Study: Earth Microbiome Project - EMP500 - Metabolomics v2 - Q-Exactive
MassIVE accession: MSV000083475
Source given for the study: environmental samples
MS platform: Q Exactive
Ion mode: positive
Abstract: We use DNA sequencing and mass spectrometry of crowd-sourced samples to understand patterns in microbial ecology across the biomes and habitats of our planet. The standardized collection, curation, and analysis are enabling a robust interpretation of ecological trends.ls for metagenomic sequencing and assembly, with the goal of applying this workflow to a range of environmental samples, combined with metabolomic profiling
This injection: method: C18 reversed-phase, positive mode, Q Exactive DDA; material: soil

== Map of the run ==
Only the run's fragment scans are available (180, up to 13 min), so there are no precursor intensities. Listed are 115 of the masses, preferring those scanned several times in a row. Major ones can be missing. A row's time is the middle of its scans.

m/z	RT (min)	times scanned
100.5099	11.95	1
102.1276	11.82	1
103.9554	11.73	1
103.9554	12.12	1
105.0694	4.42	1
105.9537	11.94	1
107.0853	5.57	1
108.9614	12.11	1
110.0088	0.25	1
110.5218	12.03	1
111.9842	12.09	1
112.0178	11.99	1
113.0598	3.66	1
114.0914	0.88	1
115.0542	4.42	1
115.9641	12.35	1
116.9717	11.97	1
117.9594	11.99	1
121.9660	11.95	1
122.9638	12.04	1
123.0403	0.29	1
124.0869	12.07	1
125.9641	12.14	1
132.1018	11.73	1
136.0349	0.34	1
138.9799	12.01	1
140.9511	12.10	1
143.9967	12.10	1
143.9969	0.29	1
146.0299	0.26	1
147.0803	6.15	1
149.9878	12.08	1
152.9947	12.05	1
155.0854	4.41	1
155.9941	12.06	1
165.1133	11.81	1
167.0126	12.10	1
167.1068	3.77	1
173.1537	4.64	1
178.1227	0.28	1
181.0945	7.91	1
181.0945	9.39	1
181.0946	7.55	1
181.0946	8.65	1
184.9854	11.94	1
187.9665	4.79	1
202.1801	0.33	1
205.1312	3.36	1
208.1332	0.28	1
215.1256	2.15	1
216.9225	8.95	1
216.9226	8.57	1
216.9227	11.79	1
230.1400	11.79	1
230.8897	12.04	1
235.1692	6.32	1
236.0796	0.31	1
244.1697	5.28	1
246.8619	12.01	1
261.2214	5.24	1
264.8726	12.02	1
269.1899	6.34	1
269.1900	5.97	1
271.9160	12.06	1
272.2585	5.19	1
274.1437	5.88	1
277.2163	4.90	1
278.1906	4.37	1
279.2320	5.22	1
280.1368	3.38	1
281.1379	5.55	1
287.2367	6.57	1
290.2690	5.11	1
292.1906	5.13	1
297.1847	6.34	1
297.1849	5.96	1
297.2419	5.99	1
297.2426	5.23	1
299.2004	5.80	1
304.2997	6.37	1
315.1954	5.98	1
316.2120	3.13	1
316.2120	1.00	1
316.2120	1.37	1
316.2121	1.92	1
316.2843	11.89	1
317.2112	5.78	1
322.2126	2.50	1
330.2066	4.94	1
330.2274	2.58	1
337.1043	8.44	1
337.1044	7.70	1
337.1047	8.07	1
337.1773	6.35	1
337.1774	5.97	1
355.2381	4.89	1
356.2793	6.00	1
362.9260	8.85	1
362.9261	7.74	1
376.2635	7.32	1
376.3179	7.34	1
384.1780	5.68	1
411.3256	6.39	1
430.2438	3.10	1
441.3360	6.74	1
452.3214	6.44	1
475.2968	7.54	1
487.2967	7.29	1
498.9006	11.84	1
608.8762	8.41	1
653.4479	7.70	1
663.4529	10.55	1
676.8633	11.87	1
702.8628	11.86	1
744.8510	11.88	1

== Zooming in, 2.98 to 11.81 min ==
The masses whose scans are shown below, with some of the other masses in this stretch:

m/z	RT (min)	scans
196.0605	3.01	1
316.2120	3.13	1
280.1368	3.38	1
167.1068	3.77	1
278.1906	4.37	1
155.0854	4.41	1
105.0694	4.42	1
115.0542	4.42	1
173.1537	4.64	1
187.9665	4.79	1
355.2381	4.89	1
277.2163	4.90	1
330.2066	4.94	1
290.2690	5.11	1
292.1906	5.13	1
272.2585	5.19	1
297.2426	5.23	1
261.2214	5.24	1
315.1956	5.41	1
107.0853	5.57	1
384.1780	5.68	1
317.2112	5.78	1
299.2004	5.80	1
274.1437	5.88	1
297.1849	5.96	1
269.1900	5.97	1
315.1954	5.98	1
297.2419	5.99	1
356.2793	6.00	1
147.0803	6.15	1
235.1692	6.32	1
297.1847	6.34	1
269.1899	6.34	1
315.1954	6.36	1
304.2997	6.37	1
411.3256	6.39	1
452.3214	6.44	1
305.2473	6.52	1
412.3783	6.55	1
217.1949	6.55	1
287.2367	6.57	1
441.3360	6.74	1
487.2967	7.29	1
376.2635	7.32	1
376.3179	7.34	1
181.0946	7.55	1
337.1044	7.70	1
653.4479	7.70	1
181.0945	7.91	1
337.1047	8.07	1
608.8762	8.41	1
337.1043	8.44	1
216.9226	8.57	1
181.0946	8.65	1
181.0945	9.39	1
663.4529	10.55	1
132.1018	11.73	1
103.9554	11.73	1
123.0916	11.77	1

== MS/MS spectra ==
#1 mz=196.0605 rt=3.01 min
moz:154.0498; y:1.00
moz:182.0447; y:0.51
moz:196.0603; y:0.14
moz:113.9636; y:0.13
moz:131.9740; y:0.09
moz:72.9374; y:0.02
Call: Likely formula C9H9NO4 ([M+H]+, ion C9H10NO4+). Estimated probability 0.94.
Peak assignments: 154.0498 C7H8NO3+ (C2H2O lost); 182.0447 C8H8NO4+ (CH2 lost); 196.0603 precursor
Chance of each structure for C9H9NO4 [M+H]+: COC(=O)c1cccc(C(=O)OC)n1: 0.40; dimethyl pyridine-2,5-dicarboxylate, COC(=O)c1ccc(C(=O)OC)nc1: 0.04; none of these: 0.56

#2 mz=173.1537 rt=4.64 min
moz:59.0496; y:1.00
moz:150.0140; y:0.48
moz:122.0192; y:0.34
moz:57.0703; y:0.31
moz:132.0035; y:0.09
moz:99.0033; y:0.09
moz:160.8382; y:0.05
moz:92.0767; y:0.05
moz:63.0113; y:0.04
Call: Likely formula C10H20O2 ([M+H]+, ion C10H21O2+). Estimated probability 0.94.
Peak assignments: 57.0703 C4H9+ (C6H12O2 lost); 59.0496 C3H7O+ (C7H14O lost)
Chance of each structure for C10H20O2 [M+H]+: Heptanal propyleneglycol acetal, CCCCCCC1OCC(C)O1: 0.44; none of these: 0.56

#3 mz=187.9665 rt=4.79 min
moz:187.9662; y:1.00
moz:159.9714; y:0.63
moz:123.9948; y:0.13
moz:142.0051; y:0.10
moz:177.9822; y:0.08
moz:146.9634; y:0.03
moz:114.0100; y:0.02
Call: The ion is C7H4Cl2NO+. Estimated probability 1.00.
Peak assignments: 123.9948 C6H3ClN+ (CHClO lost); 159.9714 C6H4Cl2N+ (CO lost); 187.9662 precursor

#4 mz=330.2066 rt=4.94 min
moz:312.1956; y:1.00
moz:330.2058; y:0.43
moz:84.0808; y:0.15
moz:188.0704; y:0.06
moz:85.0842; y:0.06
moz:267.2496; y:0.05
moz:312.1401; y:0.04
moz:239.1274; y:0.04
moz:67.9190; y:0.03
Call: The ion is C20H28NO3+. Estimated probability 0.97.
Peak assignments: 84.0808 C5H10N+; 188.0704 C11H10NO2+ (C9H18O lost); 312.1956 C20H26NO2+ (H2O lost); 330.2058 precursor
Chance of each structure for C20H27NO3 [M+H]+: Hetisine, C=C1CC23CC4C5C6(C)CC(O)CC57C(C2C(O)C1C(O)C37)N4C6: 0.09; Pseudokobusine, C=C1C2CC3C4N5CC6(C)CCCC47C(C2O)C3(CC5(O)C67)C1O: 0.06; CC1=CC23CC4(O)C5C6(C)CC(O)CC57C(C2C(O)C1CC37)N4C6: 0.03; none of these: 0.82

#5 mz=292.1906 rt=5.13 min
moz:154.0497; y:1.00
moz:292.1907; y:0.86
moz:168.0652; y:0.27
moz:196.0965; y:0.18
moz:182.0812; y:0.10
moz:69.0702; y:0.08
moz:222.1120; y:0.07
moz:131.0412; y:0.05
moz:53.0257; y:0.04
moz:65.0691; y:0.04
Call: Likely formula C17H25NO3 ([M+H]+, ion C17H26NO3+). Estimated probability 0.97.
Peak assignments: 69.0702 C5H9+; 154.0497 C7H8NO3+ (C10H18 lost); 168.0652 C8H10NO3+ (C9H16 lost); 182.0812 C9H12NO3+ (C8H14 lost); 196.0965 C10H14NO3+ (C7H12 lost); 222.1120 C12H16NO3+ (C5H10 lost); 292.1907 precursor
Chance of each structure: Fusaricide, CCC1Oc2ccn(O)c(=O)c2C2C(C)CC(C)CC12C as [M+H]+: 0.35; Chromenopyridin A, COn1ccc2c(c1=O)C1C(C)CC(C)CC1(C)C(C)O2 as [M+H]+: 0.08; COn1ccc(O)c(C2C(C)CC(C)CC(C)(O)C2C)c1=O as [M+H-H2O]+: 0.04; none of these: 0.53

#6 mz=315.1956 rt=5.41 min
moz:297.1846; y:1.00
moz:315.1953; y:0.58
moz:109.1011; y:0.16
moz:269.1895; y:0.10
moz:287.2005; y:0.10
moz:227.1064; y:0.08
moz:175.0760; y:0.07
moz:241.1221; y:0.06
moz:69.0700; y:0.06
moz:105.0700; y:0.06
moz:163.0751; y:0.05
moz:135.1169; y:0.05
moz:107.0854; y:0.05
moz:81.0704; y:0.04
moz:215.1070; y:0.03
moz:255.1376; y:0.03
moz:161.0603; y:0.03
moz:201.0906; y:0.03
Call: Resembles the [M+H]+ spectrum of Cannabidiolic acid (C=C(C)C1CCC(C)=CC1c1c(O)cc(CCCCC)c(C(=O)O)c1O, m/z 359.2217); the precursor differs by -C2H4O. That gives C20H26O3 ([M+H]+). Treat the relationship as a lead only.
Peak assignments: 81.0704 C6H9+; 109.1011 C8H13+; 135.1169 C10H15+ (C10H12O3 lost); 163.0751 C10H11O2+ (C10H16O lost); 175.0760 C11H11O2+ (C9H16O lost); 241.1221 C16H17O2+ (C4H10O lost); 255.1376 C17H19O2+ (C3H8O lost); 269.1895 C19H25O+ (CH2O2 lost); 297.1846 C20H25O2+ (H2O lost); 315.1953 precursor

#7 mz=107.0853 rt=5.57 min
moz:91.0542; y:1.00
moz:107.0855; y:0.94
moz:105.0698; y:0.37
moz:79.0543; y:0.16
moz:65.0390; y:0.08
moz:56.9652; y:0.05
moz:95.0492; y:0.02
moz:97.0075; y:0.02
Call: The ion is C8H11+. Estimated probability 1.00.
Peak assignments: 65.0390 C5H5+ (C3H6 lost); 79.0543 C6H7+ (C2H4 lost); 91.0542 C7H7+ (CH4 lost); 107.0855 precursor
Chance of each structure for C8H12O [M+H-H2O]+: 2,5-dimethylcyclohexa-2,4-dien-1-ol, CC1=CC=C(C)C(O)C1: 0.07; 1,5-dimethylcyclohexa-2,4-dien-1-ol, CC1=CC=CC(C)(O)C1: 0.06; 1,4-dimethylcyclohexa-2,4-dien-1-ol, CC1=CCC(C)(O)C=C1: 0.05; none of these: 0.82

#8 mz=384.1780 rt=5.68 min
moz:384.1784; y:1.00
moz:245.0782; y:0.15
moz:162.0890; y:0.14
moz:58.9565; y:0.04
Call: The ion is C20H27NNaO5+. Estimated probability 0.97.
Peak assignments: 162.0890 C8H13NNaO+; 245.0782 C12H14NaO4+ (C8H13NO lost); 384.1784 precursor

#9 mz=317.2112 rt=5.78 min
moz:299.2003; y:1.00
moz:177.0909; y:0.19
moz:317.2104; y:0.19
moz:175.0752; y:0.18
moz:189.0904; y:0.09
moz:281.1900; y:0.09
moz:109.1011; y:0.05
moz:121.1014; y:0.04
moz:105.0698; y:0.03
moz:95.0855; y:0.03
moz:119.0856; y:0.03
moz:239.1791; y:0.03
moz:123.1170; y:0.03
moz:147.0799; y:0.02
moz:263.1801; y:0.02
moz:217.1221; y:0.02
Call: The ion is C20H29O3+. Estimated probability 1.00.
Peak assignments: 109.1011 C8H13+; 175.0752 C11H11O2+ (C9H18O lost); 177.0909 C11H13O2+ (C9H16O lost); 189.0904 C12H13O2+ (C8H16O lost); 281.1900 C20H25O+ (2 H2O lost); 299.2003 C20H27O2+ (H2O lost); 317.2104 precursor

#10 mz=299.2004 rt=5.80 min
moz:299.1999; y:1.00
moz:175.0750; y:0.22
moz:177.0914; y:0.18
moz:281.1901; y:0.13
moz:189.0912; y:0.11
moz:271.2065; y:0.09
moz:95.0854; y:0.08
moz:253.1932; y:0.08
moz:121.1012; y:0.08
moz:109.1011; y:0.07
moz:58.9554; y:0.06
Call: The ion is C20H27O2+. Estimated probability 1.00.
Peak assignments: 95.0854 C7H11+; 109.1011 C8H13+ (C12H14O2 lost); 121.1012 C9H13+ (C11H14O2 lost); 175.0750 C11H11O2+ (C9H16 lost); 177.0914 C11H13O2+ (C9H14 lost); 189.0912 C12H13O2+ (C8H14 lost); 271.2065 C19H27O+ (CO lost); 281.1901 C20H25O+ (H2O lost); 299.1999 precursor

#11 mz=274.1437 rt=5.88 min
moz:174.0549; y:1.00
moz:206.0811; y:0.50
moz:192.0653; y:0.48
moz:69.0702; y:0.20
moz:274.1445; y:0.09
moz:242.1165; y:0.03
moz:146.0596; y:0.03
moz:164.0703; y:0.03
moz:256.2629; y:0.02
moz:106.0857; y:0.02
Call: Likely formula C16H19NO3 ([M+H]+, ion C16H20NO3+). Estimated probability 0.77.
Peak assignments: 69.0702 C5H9+; 174.0549 C10H8NO2+ (C6H12O lost); 192.0653 C10H10NO3+ (C6H10 lost); 206.0811 C11H12NO3+ (C5H8 lost); 274.1445 precursor

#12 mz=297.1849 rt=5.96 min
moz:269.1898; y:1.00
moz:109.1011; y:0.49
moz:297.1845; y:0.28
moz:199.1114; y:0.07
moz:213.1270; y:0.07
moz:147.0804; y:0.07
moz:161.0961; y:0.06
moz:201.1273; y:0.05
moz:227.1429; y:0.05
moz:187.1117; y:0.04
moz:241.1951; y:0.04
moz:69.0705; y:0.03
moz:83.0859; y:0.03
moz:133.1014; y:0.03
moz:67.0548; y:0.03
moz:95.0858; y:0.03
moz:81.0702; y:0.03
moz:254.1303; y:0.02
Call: The ion is C20H25O2+. Estimated probability 1.00.
Peak assignments: 109.1011 C8H13+ (C12H12O2 lost); 147.0804 C10H11O+ (C10H14O lost); 161.0961 C11H13O+ (C9H12O lost); 199.1114 C14H15O+ (C6H10O lost); 201.1273 C14H17O+ (C6H8O lost); 213.1270 C15H17O+ (C5H8O lost); 227.1429 C16H19O+ (C4H6O lost); 269.1898 C19H25O+ (CO lost); 297.1845 precursor

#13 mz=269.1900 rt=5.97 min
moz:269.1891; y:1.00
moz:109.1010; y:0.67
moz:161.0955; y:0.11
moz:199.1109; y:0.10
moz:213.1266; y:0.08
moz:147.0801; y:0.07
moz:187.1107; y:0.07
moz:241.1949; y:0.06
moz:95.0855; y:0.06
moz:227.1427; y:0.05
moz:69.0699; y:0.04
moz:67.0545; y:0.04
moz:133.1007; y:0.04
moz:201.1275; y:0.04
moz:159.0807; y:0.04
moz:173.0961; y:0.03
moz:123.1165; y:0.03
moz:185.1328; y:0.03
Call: The ion is C19H25O+. Estimated probability 0.99.
Peak assignments: 67.0545 C5H7+; 69.0699 C5H9+; 95.0855 C7H11+ (C12H14O lost); 109.1010 C8H13+ (C11H12O lost); 123.1165 C9H15+ (C10H10O lost); 133.1007 C10H13+ (C9H12O lost); 147.0801 C10H11O+ (C9H14 lost); 159.0807 C11H11O+ (C8H14 lost); 161.0955 C11H13O+ (C8H12 lost); 173.0961 C12H13O+ (C7H12 lost); 185.1328 C14H17+ (C5H8O lost); 187.1107 C13H15O+ (C6H10 lost); 199.1109 C14H15O+ (C5H10 lost); 201.1275 C14H17O+ (C5H8 lost); 213.1266 C15H17O+ (C4H8 lost); 227.1427 C16H19O+ (C3H6 lost); 241.1949 C18H25+ (CO lost); 269.1891 precursor

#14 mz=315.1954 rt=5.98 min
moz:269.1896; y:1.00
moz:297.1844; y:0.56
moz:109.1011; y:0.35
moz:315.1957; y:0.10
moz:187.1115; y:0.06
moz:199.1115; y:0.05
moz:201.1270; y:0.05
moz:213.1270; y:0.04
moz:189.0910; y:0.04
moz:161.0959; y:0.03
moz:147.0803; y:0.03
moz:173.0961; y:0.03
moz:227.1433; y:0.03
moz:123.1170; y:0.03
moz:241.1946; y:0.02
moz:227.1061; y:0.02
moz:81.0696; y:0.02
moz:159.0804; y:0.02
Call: Likely formula C20H26O3 ([M+H]+, ion C20H27O3+). Estimated probability 0.70.
Peak assignments: 109.1011 C8H13+; 187.1115 C13H15O+ (C7H12O2 lost); 199.1115 C14H15O+ (C6H12O2 lost); 201.1270 C14H17O+ (C6H10O2 lost); 213.1270 C15H17O+ (C5H10O2 lost); 269.1896 C19H25O+ (CH2O2 lost); 297.1844 C20H25O2+ (H2O lost); 315.1957 precursor
Chance of each structure for C20H26O3 [M+H]+: CC(C)c1ccc2c(c1)C(=O)CC1C(C)(C(=O)O)CCCC21C: 0.07; 12-Oxograndiflorenic acid, C=C1CC23CCC4C(C)(C(=O)O)CCCC4(C)C2=CC(=O)C1C3: 0.03; none of these: 0.90

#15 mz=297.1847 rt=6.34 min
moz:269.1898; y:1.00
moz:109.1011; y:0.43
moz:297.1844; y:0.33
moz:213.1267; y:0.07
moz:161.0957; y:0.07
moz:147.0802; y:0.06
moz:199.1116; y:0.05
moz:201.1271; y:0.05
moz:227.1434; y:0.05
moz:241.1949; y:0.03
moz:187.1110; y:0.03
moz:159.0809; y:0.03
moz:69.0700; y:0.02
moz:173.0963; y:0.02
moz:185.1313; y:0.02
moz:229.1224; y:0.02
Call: The ion is C20H25O2+. Estimated probability 1.00.
Peak assignments: 109.1011 C8H13+ (C12H12O2 lost); 147.0802 C10H11O+ (C10H14O lost); 161.0957 C11H13O+ (C9H12O lost); 199.1116 C14H15O+ (C6H10O lost); 201.1271 C14H17O+ (C6H8O lost); 213.1267 C15H17O+ (C5H8O lost); 227.1434 C16H19O+ (C4H6O lost); 269.1898 C19H25O+ (CO lost); 297.1844 precursor

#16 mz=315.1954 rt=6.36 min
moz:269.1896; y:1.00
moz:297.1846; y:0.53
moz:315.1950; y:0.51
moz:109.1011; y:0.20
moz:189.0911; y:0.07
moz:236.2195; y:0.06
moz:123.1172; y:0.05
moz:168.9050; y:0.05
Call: Likely formula C20H26O3 ([M+H]+, ion C20H27O3+). Estimated probability 0.90.
Peak assignments: 109.1011 C8H13+; 123.1172 C9H15+ (C11H12O3 lost); 189.0911 C12H13O2+ (C8H14O lost); 269.1896 C19H25O+ (CH2O2 lost); 297.1846 C20H25O2+ (H2O lost); 315.1950 precursor

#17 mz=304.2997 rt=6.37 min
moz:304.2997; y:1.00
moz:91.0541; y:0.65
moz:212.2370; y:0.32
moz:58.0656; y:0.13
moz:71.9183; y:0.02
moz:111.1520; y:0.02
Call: Benzododecinium, CCCCCCCCCCCC[N+](C)(C)Cc1ccccc1 or a close isomer (C21H38N, [M]+). Estimated probability 0.97.
Peak assignments: 58.0656 C3H8N+; 91.0541 C7H7+; 212.2370 C14H30N+ (C7H8 lost); 304.2997 precursor

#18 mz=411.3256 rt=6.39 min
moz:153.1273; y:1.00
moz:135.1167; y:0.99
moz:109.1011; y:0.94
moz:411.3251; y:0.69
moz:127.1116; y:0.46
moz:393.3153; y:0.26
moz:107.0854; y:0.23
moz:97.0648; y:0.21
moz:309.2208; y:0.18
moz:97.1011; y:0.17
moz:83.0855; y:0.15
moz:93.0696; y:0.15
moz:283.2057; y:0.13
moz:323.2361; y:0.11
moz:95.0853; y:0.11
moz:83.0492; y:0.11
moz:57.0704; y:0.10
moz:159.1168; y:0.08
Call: The ion is C28H43O2+. Estimated probability 0.99.
Peak assignments: 57.0704 C4H9+; 83.0492 C5H7O+; 83.0855 C6H11+; 93.0696 C7H9+; 95.0853 C7H11+; 97.0648 C6H9O+; 97.1011 C7H13+; 107.0854 C8H11+; 109.1011 C8H13+; 127.1116 C8H15O+; 135.1167 C10H15+; 153.1273 C10H17O+; 159.1168 C12H15+; 283.2057 C20H27O+ (C8H16O lost); 309.2208 C22H29O+ (C6H14O lost); 323.2361 C23H31O+ (C5H12O lost); 393.3153 C28H41O+ (H2O lost); 411.3251 precursor

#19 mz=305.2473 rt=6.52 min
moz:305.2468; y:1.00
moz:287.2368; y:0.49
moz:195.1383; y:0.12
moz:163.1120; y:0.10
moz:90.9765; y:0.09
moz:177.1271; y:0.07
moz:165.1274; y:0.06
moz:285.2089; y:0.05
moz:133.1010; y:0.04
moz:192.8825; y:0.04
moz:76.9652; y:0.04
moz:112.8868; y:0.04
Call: The ion is C20H33O2+. Estimated probability 0.99.
Peak assignments: 133.1010 C10H13+ (C10H20O2 lost); 163.1120 C11H15O+ (C9H18O lost); 165.1274 C11H17O+ (C9H16O lost); 177.1271 C12H17O+ (C8H16O lost); 195.1383 C12H19O2+ (C8H14 lost); 287.2368 C20H31O+ (H2O lost); 305.2468 precursor
Chance of each structure for C20H32O2 [M+H]+: CC1=CC(O)C(C(C)C=CC2C(C)C3(C)CCC2(C)O3)CC1: 0.09; mestanolone, CC12CCC(=O)CC1CCC1C2CCC2(C)C1CCC2(C)O: 0.05; none of these: 0.86

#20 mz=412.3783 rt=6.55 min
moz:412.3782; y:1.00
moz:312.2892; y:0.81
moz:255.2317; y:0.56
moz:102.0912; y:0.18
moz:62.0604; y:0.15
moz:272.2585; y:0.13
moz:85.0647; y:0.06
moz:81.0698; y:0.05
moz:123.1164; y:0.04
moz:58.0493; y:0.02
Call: Likely formula C25H49NO3 ([M+H]+, ion C25H50NO3+). Estimated probability 0.90.
Peak assignments: 62.0604 C2H8NO+; 81.0698 C6H9+; 85.0647 C5H9O+; 102.0912 C5H12NO+; 123.1164 C9H15+; 255.2317 C16H31O2+ (C9H19NO lost); 272.2585 C16H34NO2+ (C9H16O lost); 312.2892 C19H38NO2+ (C6H12O lost); 412.3782 precursor
Chance of each structure for C25H49NO3 [M+H]+: CCCCCCCCCCCCCC(=O)OCCN1C(C)(C)CC(O)CC1(C)C (in silico): 0.18; none of these: 0.82

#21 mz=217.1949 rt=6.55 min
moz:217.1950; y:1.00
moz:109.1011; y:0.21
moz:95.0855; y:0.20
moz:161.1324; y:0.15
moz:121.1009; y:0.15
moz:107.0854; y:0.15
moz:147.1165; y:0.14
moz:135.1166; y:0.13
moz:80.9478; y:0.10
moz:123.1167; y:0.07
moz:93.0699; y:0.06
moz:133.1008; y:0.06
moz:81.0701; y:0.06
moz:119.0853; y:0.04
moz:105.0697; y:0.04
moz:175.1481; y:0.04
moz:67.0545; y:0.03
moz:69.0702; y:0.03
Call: The ion is C16H25+. Estimated probability 1.00.
Peak assignments: 67.0545 C5H7+ (C11H18 lost); 69.0702 C5H9+ (C11H16 lost); 81.0701 C6H9+ (C10H16 lost); 93.0699 C7H9+ (C9H16 lost); 95.0855 C7H11+ (C9H14 lost); 105.0697 C8H9+ (C8H16 lost); 107.0854 C8H11+ (C8H14 lost); 109.1011 C8H13+ (C8H12 lost); 119.0853 C9H11+ (C7H14 lost); 121.1009 C9H13+ (C7H12 lost); 123.1167 C9H15+ (C7H10 lost); 133.1008 C10H13+ (C6H12 lost); 135.1166 C10H15+ (C6H10 lost); 147.1165 C11H15+ (C5H10 lost); 161.1324 C12H17+ (C4H8 lost); 175.1481 C13H19+ (C3H6 lost); 217.1950 precursor

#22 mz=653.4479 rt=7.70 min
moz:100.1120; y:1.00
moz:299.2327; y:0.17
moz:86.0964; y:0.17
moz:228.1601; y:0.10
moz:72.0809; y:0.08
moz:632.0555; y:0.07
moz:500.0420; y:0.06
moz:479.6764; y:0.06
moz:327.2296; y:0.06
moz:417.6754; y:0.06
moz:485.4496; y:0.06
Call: Likely formula C34H60N4O8 ([M+H]+, ion C34H61N4O8+). Estimated probability 0.97.
Peak assignments: 72.0809 C4H10N+; 86.0964 C5H12N+; 100.1120 C6H14N+; 228.1601 C12H22NO3+; 299.2327 C16H31N2O3+
Chance of each structure for C34H60N4O8 [M+H]+: CC(C)CC1NC(=O)C(C(C)C)NC(=O)C(C(C)C)OC(=O)C(CC(C)C)N(C)C(=O)C(C(C)C)NC(=O)C(CC(C)C)OC1=O: 0.10; Sporidesmolide II, CCC(C)C1N=C(O)C(C(C)C)OC(=O)C(CC(C)C)N(C)C(=O)C(C(C)C)N=C(O)C(C(C)C)OC(=O)C(CC(C)C)N=C1O: 0.08; none of these: 0.82

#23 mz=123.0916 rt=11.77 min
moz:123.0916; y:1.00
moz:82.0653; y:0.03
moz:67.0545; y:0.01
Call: The ion is C7H11N2+. Estimated probability 1.00.
Peak assignments: 67.0545 C5H7+ (C2H4N2 lost); 82.0653 C5H8N+ (C2H3N lost); 123.0916 precursor

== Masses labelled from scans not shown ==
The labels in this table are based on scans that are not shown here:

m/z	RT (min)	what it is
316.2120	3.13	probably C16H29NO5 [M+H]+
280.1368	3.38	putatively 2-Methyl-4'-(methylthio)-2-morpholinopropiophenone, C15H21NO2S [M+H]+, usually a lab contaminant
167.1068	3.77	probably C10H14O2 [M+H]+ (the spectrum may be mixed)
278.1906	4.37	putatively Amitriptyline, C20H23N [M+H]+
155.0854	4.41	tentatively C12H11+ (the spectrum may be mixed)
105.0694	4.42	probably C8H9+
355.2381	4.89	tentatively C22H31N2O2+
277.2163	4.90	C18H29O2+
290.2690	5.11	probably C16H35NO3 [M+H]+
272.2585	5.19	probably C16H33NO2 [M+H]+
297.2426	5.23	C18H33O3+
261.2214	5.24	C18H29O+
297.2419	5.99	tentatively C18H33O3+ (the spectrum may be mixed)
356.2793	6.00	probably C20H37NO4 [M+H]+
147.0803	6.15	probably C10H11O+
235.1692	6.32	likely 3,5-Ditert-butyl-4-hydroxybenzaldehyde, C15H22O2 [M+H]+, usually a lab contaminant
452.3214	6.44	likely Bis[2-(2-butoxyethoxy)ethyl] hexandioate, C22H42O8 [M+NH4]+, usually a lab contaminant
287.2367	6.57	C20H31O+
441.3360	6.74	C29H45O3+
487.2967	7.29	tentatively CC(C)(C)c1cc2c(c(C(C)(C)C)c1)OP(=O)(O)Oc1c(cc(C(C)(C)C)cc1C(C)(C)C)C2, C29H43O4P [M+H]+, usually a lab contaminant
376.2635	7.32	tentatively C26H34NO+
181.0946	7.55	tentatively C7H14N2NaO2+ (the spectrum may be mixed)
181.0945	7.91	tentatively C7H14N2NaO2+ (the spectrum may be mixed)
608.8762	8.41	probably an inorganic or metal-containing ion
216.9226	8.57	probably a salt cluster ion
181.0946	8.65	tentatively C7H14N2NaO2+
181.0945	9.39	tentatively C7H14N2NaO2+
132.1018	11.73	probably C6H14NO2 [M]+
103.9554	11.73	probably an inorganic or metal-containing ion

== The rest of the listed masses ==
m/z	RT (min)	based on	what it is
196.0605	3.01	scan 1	probably C9H9NO4 [M+H]+
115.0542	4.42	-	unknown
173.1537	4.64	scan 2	probably C10H20O2 [M+H]+
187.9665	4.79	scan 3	C7H4Cl2NO+
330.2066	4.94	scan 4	C20H28NO3+
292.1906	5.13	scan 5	probably C17H25NO3 [M+H]+
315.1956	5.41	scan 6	probably C20H26O3 [M+H]+
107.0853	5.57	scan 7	C8H11+
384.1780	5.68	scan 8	C20H27NNaO5+
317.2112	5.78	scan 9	C20H29O3+
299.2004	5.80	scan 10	C20H27O2+
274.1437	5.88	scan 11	probably C16H19NO3 [M+H]+
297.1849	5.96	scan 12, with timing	probably [M+H-H2O]+ of the molecule that gives 315.1954 (C20H26O3)
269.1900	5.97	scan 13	C19H25O+
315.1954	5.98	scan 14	probably C20H26O3 [M+H]+
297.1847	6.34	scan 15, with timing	probably [M+H-H2O]+ of the molecule that gives 315.1954 (C20H26O3)
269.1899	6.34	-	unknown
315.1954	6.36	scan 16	probably C20H26O3 [M+H]+
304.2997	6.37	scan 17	Benzododecinium or an isomer, C21H38N [M]+, usually a lab contaminant
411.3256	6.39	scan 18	C28H43O2+
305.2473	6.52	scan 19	C20H33O2+
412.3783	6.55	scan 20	probably C25H49NO3 [M+H]+
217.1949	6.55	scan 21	C16H25+
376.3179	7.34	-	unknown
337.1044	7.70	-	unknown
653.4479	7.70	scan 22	probably C34H60N4O8 [M+H]+
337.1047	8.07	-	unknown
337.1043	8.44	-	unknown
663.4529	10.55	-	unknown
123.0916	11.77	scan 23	C7H11N2+

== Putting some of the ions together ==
- At 5.98 min, 2 masses probably come from one molecule, C20H26O3: 315.1954 [M+H]+ and 297.1849 [M+H-H2O]+.
- At 6.36 min, 2 masses probably come from one molecule, C20H26O3: 315.1954 [M+H]+ and 297.1847 [M+H-H2O]+.